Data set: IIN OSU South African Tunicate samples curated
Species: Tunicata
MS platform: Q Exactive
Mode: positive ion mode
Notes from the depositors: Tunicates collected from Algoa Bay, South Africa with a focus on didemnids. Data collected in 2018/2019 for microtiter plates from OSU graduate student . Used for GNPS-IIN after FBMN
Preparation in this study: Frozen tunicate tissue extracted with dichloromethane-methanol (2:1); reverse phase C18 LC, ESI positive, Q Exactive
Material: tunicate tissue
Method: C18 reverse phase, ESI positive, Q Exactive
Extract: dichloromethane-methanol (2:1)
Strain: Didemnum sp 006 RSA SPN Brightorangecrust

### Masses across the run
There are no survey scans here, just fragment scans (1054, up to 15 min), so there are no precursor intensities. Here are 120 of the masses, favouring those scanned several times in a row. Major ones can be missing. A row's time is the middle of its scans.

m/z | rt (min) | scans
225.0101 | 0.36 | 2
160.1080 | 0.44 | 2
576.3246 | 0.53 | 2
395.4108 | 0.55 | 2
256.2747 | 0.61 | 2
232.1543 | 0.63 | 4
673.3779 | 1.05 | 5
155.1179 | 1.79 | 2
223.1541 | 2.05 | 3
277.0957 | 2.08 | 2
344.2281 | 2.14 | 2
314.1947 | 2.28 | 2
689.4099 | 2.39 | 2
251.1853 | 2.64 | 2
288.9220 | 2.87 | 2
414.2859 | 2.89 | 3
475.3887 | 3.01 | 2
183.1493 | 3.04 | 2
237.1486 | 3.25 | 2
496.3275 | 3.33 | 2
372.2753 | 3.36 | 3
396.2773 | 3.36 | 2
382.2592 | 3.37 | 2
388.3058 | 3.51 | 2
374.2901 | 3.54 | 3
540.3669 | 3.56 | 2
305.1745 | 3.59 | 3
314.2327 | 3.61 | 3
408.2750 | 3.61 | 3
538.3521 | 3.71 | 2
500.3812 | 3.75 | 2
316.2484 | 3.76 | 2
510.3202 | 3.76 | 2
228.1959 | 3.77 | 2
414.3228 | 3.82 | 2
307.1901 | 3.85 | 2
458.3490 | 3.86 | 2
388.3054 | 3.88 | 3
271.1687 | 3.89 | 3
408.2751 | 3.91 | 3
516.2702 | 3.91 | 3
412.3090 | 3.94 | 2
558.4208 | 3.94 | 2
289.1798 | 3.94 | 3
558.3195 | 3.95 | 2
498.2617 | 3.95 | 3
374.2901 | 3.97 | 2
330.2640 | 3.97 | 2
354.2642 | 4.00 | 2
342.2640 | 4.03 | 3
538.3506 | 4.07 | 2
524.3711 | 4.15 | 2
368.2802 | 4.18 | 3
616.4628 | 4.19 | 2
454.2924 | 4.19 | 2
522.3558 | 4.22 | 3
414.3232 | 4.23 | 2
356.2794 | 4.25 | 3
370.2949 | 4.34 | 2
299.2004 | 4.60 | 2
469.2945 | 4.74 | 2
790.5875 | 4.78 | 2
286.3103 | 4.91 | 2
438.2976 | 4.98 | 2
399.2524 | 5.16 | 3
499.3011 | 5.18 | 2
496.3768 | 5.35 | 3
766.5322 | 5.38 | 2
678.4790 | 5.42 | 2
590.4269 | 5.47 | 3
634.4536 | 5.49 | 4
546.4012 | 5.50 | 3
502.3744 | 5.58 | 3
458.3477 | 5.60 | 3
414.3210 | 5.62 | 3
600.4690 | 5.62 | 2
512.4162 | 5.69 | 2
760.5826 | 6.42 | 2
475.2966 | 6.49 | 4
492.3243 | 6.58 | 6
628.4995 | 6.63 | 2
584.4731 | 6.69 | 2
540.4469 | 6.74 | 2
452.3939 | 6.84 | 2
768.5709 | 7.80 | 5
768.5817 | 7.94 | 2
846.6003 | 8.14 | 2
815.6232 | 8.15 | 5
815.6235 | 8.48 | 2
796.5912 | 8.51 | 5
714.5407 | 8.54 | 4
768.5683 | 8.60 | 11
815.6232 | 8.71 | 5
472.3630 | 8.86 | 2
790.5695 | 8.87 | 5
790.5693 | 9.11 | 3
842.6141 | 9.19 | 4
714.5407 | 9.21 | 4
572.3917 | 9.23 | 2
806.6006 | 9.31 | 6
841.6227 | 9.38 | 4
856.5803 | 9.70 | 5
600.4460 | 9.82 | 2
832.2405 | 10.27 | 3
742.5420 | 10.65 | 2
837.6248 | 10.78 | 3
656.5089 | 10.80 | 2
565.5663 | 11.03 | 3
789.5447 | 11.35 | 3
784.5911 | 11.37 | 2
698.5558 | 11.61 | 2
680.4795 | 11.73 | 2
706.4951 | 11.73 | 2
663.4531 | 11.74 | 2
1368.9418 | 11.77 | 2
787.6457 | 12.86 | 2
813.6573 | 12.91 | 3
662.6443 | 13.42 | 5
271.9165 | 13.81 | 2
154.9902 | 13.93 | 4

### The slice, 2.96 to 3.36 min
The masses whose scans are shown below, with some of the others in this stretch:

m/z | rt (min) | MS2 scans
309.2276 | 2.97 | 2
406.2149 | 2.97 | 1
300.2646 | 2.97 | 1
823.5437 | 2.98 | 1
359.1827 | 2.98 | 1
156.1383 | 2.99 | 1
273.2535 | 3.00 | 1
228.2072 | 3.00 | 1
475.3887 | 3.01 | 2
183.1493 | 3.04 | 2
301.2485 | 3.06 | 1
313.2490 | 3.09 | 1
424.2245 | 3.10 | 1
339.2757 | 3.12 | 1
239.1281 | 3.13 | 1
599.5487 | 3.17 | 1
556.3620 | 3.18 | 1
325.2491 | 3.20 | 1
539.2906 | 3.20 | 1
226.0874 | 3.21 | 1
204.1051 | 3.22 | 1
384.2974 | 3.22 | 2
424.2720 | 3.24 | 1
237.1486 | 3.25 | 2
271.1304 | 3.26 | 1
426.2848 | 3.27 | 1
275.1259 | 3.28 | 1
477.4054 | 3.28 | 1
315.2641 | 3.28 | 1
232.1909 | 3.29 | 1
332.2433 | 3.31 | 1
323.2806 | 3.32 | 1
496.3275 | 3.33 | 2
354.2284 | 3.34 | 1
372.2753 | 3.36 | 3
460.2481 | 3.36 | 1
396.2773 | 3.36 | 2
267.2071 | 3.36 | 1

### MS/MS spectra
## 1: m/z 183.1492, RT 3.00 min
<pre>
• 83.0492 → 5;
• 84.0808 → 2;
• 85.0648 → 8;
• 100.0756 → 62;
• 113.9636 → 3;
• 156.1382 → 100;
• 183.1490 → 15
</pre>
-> The ion is C10H19N2O+. (p = 1.00).
Peaks: 83.0492: C5H7O+ loss of C5H12N2 | 85.0648: C5H9O+ loss of C5H10N2 | 100.0756: C5H10NO+ loss of C5H9N | 156.1382: C9H18NO+ loss of HCN | 183.1490: C10H19N2O+ (precursor)

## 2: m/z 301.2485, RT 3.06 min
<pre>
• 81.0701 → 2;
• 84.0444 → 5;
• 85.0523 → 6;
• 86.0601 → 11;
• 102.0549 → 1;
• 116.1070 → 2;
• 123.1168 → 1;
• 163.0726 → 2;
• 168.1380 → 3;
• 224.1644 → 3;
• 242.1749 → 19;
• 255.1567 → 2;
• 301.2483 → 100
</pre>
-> Ion formula probably C16H33N2O3+. (p = 0.84).
Peaks: 81.0701: C6H9+ | 84.0444: C4H6NO+ | 86.0601: C4H8NO+ | 102.0549: C4H8NO2+ loss of C12H25NO | 116.1070: C6H14NO+ loss of C10H19NO2 | 123.1168: C9H15+ loss of C7H18N2O3 | 168.1380: C10H18NO+ loss of C6H15NO2 | 224.1644: C13H22NO2+ | 242.1749: C13H24NO3+ loss of C3H9N | 301.2483: C16H33N2O3+ (precursor)

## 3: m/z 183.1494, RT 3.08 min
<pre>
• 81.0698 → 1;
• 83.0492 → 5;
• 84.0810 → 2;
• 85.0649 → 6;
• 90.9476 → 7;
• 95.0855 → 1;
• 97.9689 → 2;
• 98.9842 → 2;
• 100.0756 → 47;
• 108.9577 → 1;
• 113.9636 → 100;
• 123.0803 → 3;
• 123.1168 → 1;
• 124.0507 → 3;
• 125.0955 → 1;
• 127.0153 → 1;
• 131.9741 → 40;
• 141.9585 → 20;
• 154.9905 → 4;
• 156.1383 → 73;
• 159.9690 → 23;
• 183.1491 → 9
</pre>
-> The ion is C10H19N2O+. A better scan would help confirm this. Much of the strong signal is not assigned to this ion.

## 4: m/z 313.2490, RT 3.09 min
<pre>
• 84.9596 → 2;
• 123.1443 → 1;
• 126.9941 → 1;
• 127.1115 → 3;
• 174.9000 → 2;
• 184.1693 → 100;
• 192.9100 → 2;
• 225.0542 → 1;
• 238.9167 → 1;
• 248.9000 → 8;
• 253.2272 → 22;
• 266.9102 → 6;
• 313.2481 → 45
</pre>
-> Ion formula probably C17H33N2O3+. (p = 0.75).
Peaks: 184.1693: C11H22NO+ loss of C6H11NO2 | 253.2272: C15H29N2O+ loss of C2H4O2 | 313.2481: C17H33N2O3+ (precursor)

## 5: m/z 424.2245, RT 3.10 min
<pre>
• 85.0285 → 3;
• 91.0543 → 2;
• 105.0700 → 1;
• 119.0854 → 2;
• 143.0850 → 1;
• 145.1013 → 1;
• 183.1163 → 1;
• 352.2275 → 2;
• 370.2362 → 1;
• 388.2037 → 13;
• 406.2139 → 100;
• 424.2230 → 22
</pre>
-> Ranked ion formulas (unconfirmed): C24H30N3O4+, score 0.21. Mass differences fit H2O to 406.2139, 2 H2O to 388.2037.

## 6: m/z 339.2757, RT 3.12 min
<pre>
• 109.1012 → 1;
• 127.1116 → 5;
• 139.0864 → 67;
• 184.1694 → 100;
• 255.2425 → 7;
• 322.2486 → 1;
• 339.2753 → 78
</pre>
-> The ion is C18H35N4O2+. (p = 0.93).
Peaks: 127.1116: C8H15O+ | 139.0864: C7H11N2O+ | 184.1694: C11H22NO+ loss of C7H13N3O | 255.2425: C15H31N2O+ loss of C3H4N2O | 339.2753: C18H35N4O2+ (precursor)

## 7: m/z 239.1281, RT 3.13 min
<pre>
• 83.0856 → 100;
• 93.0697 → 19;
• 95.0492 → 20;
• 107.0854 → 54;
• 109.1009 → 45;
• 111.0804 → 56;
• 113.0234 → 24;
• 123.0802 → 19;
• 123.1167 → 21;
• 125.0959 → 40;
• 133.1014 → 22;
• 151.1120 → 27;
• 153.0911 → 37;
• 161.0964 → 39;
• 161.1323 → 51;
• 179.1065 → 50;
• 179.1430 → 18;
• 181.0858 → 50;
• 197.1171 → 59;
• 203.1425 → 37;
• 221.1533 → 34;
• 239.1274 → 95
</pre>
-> The ion is C13H19O4+. (p = 0.99).
Peaks: 83.0856: C6H11+ loss of C7H8O4 | 93.0697: C7H9+ loss of C6H10O4 | 95.0492: C6H7O+ loss of C7H12O3 | 107.0854: C8H11+ loss of C5H8O4 | 109.1009: C8H13+ loss of C5H6O4 | 111.0804: C7H11O+ loss of C6H8O3 | 113.0234: C5H5O3+ loss of C8H14O | 123.0802: C8H11O+ loss of C5H8O3 | 123.1167: C9H15+ loss of C4H4O4 | 125.0959: C8H13O+ loss of C5H6O3 | 133.1014: C10H13+ loss of C3H6O4 | 151.1120: C10H15O+ loss of C3H4O3 | 153.0911: C9H13O2+ loss of C4H6O2 | 161.0964: C11H13O+ loss of C2H6O3 | 161.1323: C12H17+ loss of CH2O4 | 179.1065: C11H15O2+ loss of C2H4O2 | 181.0858: C10H13O3+ loss of C3H6O | 197.1171: C11H17O3+ loss of C2H2O | 239.1274: C13H19O4+ (precursor)

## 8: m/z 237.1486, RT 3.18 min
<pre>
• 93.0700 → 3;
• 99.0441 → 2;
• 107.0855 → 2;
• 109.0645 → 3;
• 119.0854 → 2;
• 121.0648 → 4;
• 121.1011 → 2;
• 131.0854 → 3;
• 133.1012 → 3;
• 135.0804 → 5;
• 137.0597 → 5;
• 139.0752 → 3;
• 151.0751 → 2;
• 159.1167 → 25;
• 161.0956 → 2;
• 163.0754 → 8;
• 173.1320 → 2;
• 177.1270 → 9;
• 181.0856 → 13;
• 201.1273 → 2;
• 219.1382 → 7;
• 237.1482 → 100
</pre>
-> The ion is C14H21O3+. (p = 1.00).
Peaks: 93.0700: C7H9+ loss of C7H12O3 | 99.0441: C5H7O2+ loss of C9H14O | 107.0855: C8H11+ loss of C6H10O3 | 109.0645: C7H9O+ loss of C7H12O2 | 119.0854: C9H11+ loss of C5H10O3 | 121.0648: C8H9O+ loss of C6H12O2 | 121.1011: C9H13+ loss of C5H8O3 | 131.0854: C10H11+ loss of C4H10O3 | 133.1012: C10H13+ loss of C4H8O3 | 135.0804: C9H11O+ loss of C5H10O2 | 137.0597: C8H9O2+ loss of C6H12O | 139.0752: C8H11O2+ loss of C6H10O | 151.0751: C9H11O2+ loss of C5H10O | 159.1167: C12H15+ loss of C2H6O3 | 161.0956: C11H13O+ loss of C3H8O2 | 163.0754: C10H11O2+ loss of C4H10O | 173.1320: C13H17+ loss of CH2O2 + H2O | 177.1270: C12H17O+ loss of C2H4O2 | 181.0856: C10H13O3+ loss of C4H8 | 201.1273: C14H17O+ loss of 2 H2O | 219.1382: C14H19O2+ loss of H2O | 237.1482: C14H21O3+ (precursor)

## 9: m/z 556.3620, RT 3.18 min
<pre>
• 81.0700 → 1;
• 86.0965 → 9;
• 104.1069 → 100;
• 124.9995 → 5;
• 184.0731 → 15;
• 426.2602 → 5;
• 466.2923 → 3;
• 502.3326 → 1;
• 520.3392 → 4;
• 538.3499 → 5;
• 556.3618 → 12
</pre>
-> Tentatively the lipid LPC 18:0;O2 (C26H54NO9P, [M+H]+). (p = 0.76).
Peaks: 86.0965: C5H12N+ | 104.1069: C5H14NO+ | 124.9995: C2H6O4P+ | 184.0731: C5H15NO4P+ | 426.2602: C19H41NO7P+ loss of C7H14O2 | 520.3392: C26H51NO7P+ loss of 2 H2O | 538.3499: C26H53NO8P+ loss of H2O | 556.3618: C26H55NO9P+ (precursor)

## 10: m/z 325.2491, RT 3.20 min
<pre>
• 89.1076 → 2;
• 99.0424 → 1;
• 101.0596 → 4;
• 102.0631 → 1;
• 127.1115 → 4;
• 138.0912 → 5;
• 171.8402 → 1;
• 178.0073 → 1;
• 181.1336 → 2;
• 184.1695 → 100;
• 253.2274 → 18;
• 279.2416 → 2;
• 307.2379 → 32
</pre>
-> The ion is C18H33N2O3+. (p = 0.97).
Peaks: 138.0912: C8H12NO+ loss of C10H21NO2 | 184.1695: C11H22NO+ loss of C7H11NO2 | 253.2274: C15H29N2O+ loss of C3H4O2 | 307.2379: C18H31N2O2+ loss of H2O

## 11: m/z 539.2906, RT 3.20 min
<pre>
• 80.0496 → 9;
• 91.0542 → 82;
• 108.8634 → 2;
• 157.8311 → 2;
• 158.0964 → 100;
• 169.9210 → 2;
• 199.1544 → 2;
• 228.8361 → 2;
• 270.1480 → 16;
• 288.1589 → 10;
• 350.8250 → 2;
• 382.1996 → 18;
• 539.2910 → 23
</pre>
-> Ranked ion formulas (unconfirmed): C34H39N2O4+, score 0.27. By mass alone: 158.0964 C11H12N+, 91.0542 C7H7+, 80.0496 C5H6N+.

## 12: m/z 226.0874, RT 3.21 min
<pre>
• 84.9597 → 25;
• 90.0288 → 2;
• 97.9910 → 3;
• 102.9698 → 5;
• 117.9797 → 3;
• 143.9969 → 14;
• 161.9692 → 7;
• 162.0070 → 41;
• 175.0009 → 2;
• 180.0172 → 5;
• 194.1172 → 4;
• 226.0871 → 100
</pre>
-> The ion is C9H17NNaO2S+. Another ion of the same compound would help confirm this.

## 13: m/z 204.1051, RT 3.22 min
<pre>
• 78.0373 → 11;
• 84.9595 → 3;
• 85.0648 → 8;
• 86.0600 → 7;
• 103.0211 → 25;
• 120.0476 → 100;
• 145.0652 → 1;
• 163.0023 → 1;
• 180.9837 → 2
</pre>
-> Likely formula C9H17NO2S ([M+H]+, ion C9H18NO2S+). (p = 0.94).
Peaks: 78.0373: C2H8NS+ loss of C7H10O2 | 85.0648: C5H9O+ loss of C4H9NOS | 86.0600: C4H8NO+ loss of C5H10OS | 103.0211: C4H7OS+ loss of C5H11NO | 120.0476: C4H10NOS+ loss of C5H8O
Structure candidates for C9H17NO2S [M+H]+, most likely first: CC(=O)CC(C)SCCNC(C)=O (in silico): 0.07 | S-(2-acetamidoethyl) pentanethioate, CCCCC(=O)SCCNC(C)=O (in silico): 0.05 | not listed: 0.88

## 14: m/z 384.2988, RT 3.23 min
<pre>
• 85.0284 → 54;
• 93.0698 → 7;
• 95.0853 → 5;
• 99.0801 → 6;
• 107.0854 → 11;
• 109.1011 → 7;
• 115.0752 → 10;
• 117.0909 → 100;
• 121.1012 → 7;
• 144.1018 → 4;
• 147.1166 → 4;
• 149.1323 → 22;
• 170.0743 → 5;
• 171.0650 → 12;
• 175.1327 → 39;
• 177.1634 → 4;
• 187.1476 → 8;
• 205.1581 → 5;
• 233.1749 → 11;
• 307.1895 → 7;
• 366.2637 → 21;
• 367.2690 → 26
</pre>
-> By mass alone: 149.1323 C11H17+, 121.1012 C9H13+, 109.1011 C8H13+, 107.0854 C8H11+, 95.0853 C7H11+, 93.0698 C7H9+, 85.0284 C4H5O2+.

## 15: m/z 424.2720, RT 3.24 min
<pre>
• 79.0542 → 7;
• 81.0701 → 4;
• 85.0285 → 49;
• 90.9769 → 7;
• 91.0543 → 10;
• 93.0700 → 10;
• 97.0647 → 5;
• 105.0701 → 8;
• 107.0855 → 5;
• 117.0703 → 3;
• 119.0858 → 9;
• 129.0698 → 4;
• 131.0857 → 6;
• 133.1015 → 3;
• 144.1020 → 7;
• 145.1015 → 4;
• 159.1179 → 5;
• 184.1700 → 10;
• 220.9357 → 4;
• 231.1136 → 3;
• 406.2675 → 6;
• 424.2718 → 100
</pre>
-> By mass alone: 145.1015 C11H13+, 144.1020 C7H14NO2+, 133.1015 C10H13+, 131.0857 C10H11+, 129.0698 C10H9+, 119.0858 C9H11+, 117.0703 C9H9+, 107.0855 C8H11+, 105.0701 C8H9+, 93.0700 C7H9+, 91.0543 C7H7+, 85.0285 C4H5O2+, 81.0701 C6H9+, 79.0542 C6H7+.

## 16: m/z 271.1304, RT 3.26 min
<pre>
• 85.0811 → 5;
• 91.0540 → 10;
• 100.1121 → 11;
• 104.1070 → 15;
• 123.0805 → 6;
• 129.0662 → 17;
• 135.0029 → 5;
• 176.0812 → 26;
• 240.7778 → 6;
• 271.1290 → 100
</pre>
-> By mass alone: 123.0805 C8H11O+, 104.1070 C5H14NO+, 100.1121 C6H14N+, 91.0540 C7H7+.

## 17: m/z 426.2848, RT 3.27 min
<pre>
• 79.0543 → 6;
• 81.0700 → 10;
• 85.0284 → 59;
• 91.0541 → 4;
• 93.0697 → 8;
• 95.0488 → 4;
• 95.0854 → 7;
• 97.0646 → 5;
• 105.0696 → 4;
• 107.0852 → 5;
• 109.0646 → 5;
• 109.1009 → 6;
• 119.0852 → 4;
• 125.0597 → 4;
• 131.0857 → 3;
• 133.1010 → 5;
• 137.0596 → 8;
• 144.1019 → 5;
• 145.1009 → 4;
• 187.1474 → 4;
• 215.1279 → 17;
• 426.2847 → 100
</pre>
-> Lipid: CAR 16:3;O2 (C23H39NO6, [M+H]+). The places of the oxygens and of any double bond are not determined.
Peaks: 79.0543: C6H7+ | 81.0700: C6H9+ | 85.0284: C4H5O2+ | 91.0541: C7H7+ | 93.0697: C7H9+ | 95.0488: C6H7O+ | 95.0854: C7H11+ | 97.0646: C6H9O+ | 105.0696: C8H9+ | 107.0852: C8H11+ | 109.0646: C7H9O+ | 109.1009: C8H13+ | 119.0852: C9H11+ | 125.0597: C7H9O2+ | 131.0857: C10H11+ | 133.1010: C10H13+ | 137.0596: C8H9O2+ | 144.1019: C7H14NO2+ | 145.1009: C11H13+ | 187.1474: C14H19+ | 215.1279: C11H19O4+ | 426.2847: C23H40NO6+ (precursor)

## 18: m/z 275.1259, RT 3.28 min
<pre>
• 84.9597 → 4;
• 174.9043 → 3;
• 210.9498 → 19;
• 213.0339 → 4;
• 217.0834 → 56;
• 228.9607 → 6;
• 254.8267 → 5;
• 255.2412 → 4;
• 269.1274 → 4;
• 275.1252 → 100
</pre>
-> The ion is C14H20NaO4+. (p = 0.94).
Peaks: 217.0834: C11H14NaO3+ loss of C3H6O | 275.1252: C14H20NaO4+ (precursor)

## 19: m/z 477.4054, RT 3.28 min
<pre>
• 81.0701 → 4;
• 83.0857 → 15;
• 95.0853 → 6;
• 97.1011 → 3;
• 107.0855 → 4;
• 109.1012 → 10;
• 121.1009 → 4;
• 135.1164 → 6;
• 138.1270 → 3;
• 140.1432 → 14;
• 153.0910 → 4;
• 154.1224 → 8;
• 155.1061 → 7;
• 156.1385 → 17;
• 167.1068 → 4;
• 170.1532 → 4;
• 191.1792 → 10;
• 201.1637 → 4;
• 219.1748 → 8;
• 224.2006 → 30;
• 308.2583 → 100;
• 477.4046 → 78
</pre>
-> Ion formula probably C29H53N2O3+. (p = 0.83).
Peaks: 83.0857: C6H11+ | 95.0853: C7H11+ | 109.1012: C8H13+ | 121.1009: C9H13+ | 135.1164: C10H15+ | 140.1432: C9H18N+ | 154.1224: C9H16NO+ | 155.1061: C9H15O2+ | 156.1385: C9H18NO+ | 191.1792: C14H23+ | 219.1748: C15H23O+ | 224.2006: C14H26NO+ | 308.2583: C19H34NO2+ loss of C10H19NO | 477.4046: C29H53N2O3+ (precursor)

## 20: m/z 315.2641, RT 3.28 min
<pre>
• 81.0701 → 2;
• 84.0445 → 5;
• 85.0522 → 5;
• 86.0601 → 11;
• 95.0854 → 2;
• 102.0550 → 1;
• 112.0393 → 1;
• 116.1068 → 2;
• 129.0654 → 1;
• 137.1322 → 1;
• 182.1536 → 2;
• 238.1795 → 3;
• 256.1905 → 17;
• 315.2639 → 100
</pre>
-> Ranked ion formulas (unconfirmed): C17H35N2O3+, score 0.88. Top candidate: [M+H]+ of C17H34N2O3. Under C17H35N2O3+: fragment formulas: 256.1905 C14H26NO3+, 238.1795 C14H24NO2+, 182.1536 C11H20NO+, 137.1322 C10H17+, 116.1068 C6H14NO+, 102.0550 C4H8NO2+, 95.0854 C7H11+, 86.0601 C4H8NO+, 84.0445 C4H6NO+, 81.0701 C6H9+. Mass differences fit C3H9N to 256.1905.

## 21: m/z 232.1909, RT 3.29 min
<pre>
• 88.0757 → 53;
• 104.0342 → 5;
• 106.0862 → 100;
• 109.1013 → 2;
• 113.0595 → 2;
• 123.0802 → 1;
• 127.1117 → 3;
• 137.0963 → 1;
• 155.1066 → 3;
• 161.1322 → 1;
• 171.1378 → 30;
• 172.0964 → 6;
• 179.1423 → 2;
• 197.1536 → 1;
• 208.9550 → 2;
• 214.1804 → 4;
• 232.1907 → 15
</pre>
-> The ion is C12H26NO3+. (p = 1.00).
Peaks: 88.0757: C4H10NO+ loss of C8H16O2 | 104.0342: C3H6NO3+ loss of C9H20 | 106.0862: C4H12NO2+ loss of C8H14O | 171.1378: C10H19O2+ loss of C2H7NO | 214.1804: C12H24NO2+ loss of H2O | 232.1907: C12H26NO3+ (precursor)

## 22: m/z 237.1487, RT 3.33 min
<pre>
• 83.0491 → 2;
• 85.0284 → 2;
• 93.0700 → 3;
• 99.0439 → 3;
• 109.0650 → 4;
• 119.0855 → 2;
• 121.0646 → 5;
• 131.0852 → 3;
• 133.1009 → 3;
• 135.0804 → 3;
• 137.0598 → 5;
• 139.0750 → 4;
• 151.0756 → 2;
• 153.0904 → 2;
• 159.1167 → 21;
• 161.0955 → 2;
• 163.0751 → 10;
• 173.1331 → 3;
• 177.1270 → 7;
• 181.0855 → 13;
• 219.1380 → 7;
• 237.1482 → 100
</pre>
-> The ion is C14H21O3+. (p = 1.00).
Peaks: 83.0491: C5H7O+ loss of C9H14O2 | 85.0284: C4H5O2+ loss of C10H16O | 93.0700: C7H9+ loss of C7H12O3 | 99.0439: C5H7O2+ loss of C9H14O | 109.0650: C7H9O+ loss of C7H12O2 | 119.0855: C9H11+ loss of C5H10O3 | 121.0646: C8H9O+ loss of C6H12O2 | 131.0852: C10H11+ loss of C4H10O3 | 133.1009: C10H13+ loss of C4H8O3 | 135.0804: C9H11O+ loss of C5H10O2 | 137.0598: C8H9O2+ loss of C6H12O | 139.0750: C8H11O2+ loss of C6H10O | 151.0756: C9H11O2+ loss of C5H10O | 153.0904: C9H13O2+ loss of C5H8O | 159.1167: C12H15+ loss of C2H6O3 | 161.0955: C11H13O+ loss of C3H8O2 | 163.0751: C10H11O2+ loss of C4H10O | 173.1331: C13H17+ loss of CH2O2 + H2O | 177.1270: C12H17O+ loss of C2H4O2 | 181.0855: C10H13O3+ loss of C4H8 | 219.1380: C14H19O2+ loss of H2O | 237.1482: C14H21O3+ (precursor)

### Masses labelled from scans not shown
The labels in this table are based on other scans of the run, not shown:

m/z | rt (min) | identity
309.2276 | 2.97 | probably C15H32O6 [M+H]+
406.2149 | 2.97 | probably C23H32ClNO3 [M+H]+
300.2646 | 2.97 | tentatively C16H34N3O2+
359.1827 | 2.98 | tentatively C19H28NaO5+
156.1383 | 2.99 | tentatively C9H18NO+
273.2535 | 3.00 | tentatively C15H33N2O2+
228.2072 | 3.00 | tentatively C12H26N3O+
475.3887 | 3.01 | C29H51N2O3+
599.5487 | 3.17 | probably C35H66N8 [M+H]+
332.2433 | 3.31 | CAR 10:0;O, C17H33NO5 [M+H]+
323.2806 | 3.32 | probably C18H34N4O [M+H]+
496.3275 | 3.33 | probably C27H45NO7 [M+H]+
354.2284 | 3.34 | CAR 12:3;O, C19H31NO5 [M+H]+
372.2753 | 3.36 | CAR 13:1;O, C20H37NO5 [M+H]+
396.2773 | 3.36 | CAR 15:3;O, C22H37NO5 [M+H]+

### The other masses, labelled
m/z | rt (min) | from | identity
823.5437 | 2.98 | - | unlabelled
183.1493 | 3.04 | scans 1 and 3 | C10H19N2O+
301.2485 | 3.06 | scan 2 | tentatively C16H33N2O3+
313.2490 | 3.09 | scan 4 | tentatively C17H33N2O3+
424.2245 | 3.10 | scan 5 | unlabelled
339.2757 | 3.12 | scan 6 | C18H35N4O2+
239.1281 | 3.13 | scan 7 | C13H19O4+
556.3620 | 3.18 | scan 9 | tentatively LPC 18:0;O2, C26H54NO9P [M+H]+
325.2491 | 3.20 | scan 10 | C18H33N2O3+
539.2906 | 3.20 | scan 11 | unlabelled
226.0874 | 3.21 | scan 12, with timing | probably [M+Na]+ of the molecule that gives 204.1051 (C9H17NO2S)
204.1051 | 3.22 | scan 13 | probably C9H17NO2S [M+H]+
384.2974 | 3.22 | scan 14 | unlabelled
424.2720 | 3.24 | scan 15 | unlabelled
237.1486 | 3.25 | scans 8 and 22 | C14H21O3+
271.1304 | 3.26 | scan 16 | unlabelled
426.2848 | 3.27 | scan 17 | CAR 16:3;O2, C23H39NO6 [M+H]+
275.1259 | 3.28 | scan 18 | C14H20NaO4+
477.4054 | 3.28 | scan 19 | tentatively C29H53N2O3+
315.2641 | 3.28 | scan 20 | unlabelled
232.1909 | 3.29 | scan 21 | C12H26NO3+
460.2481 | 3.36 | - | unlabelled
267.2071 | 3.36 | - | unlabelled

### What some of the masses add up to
- At 3.22 min, 2 masses probably come from one molecule, C9H17NO2S: 204.1051 [M+H]+ and 226.0874 [M+Na]+.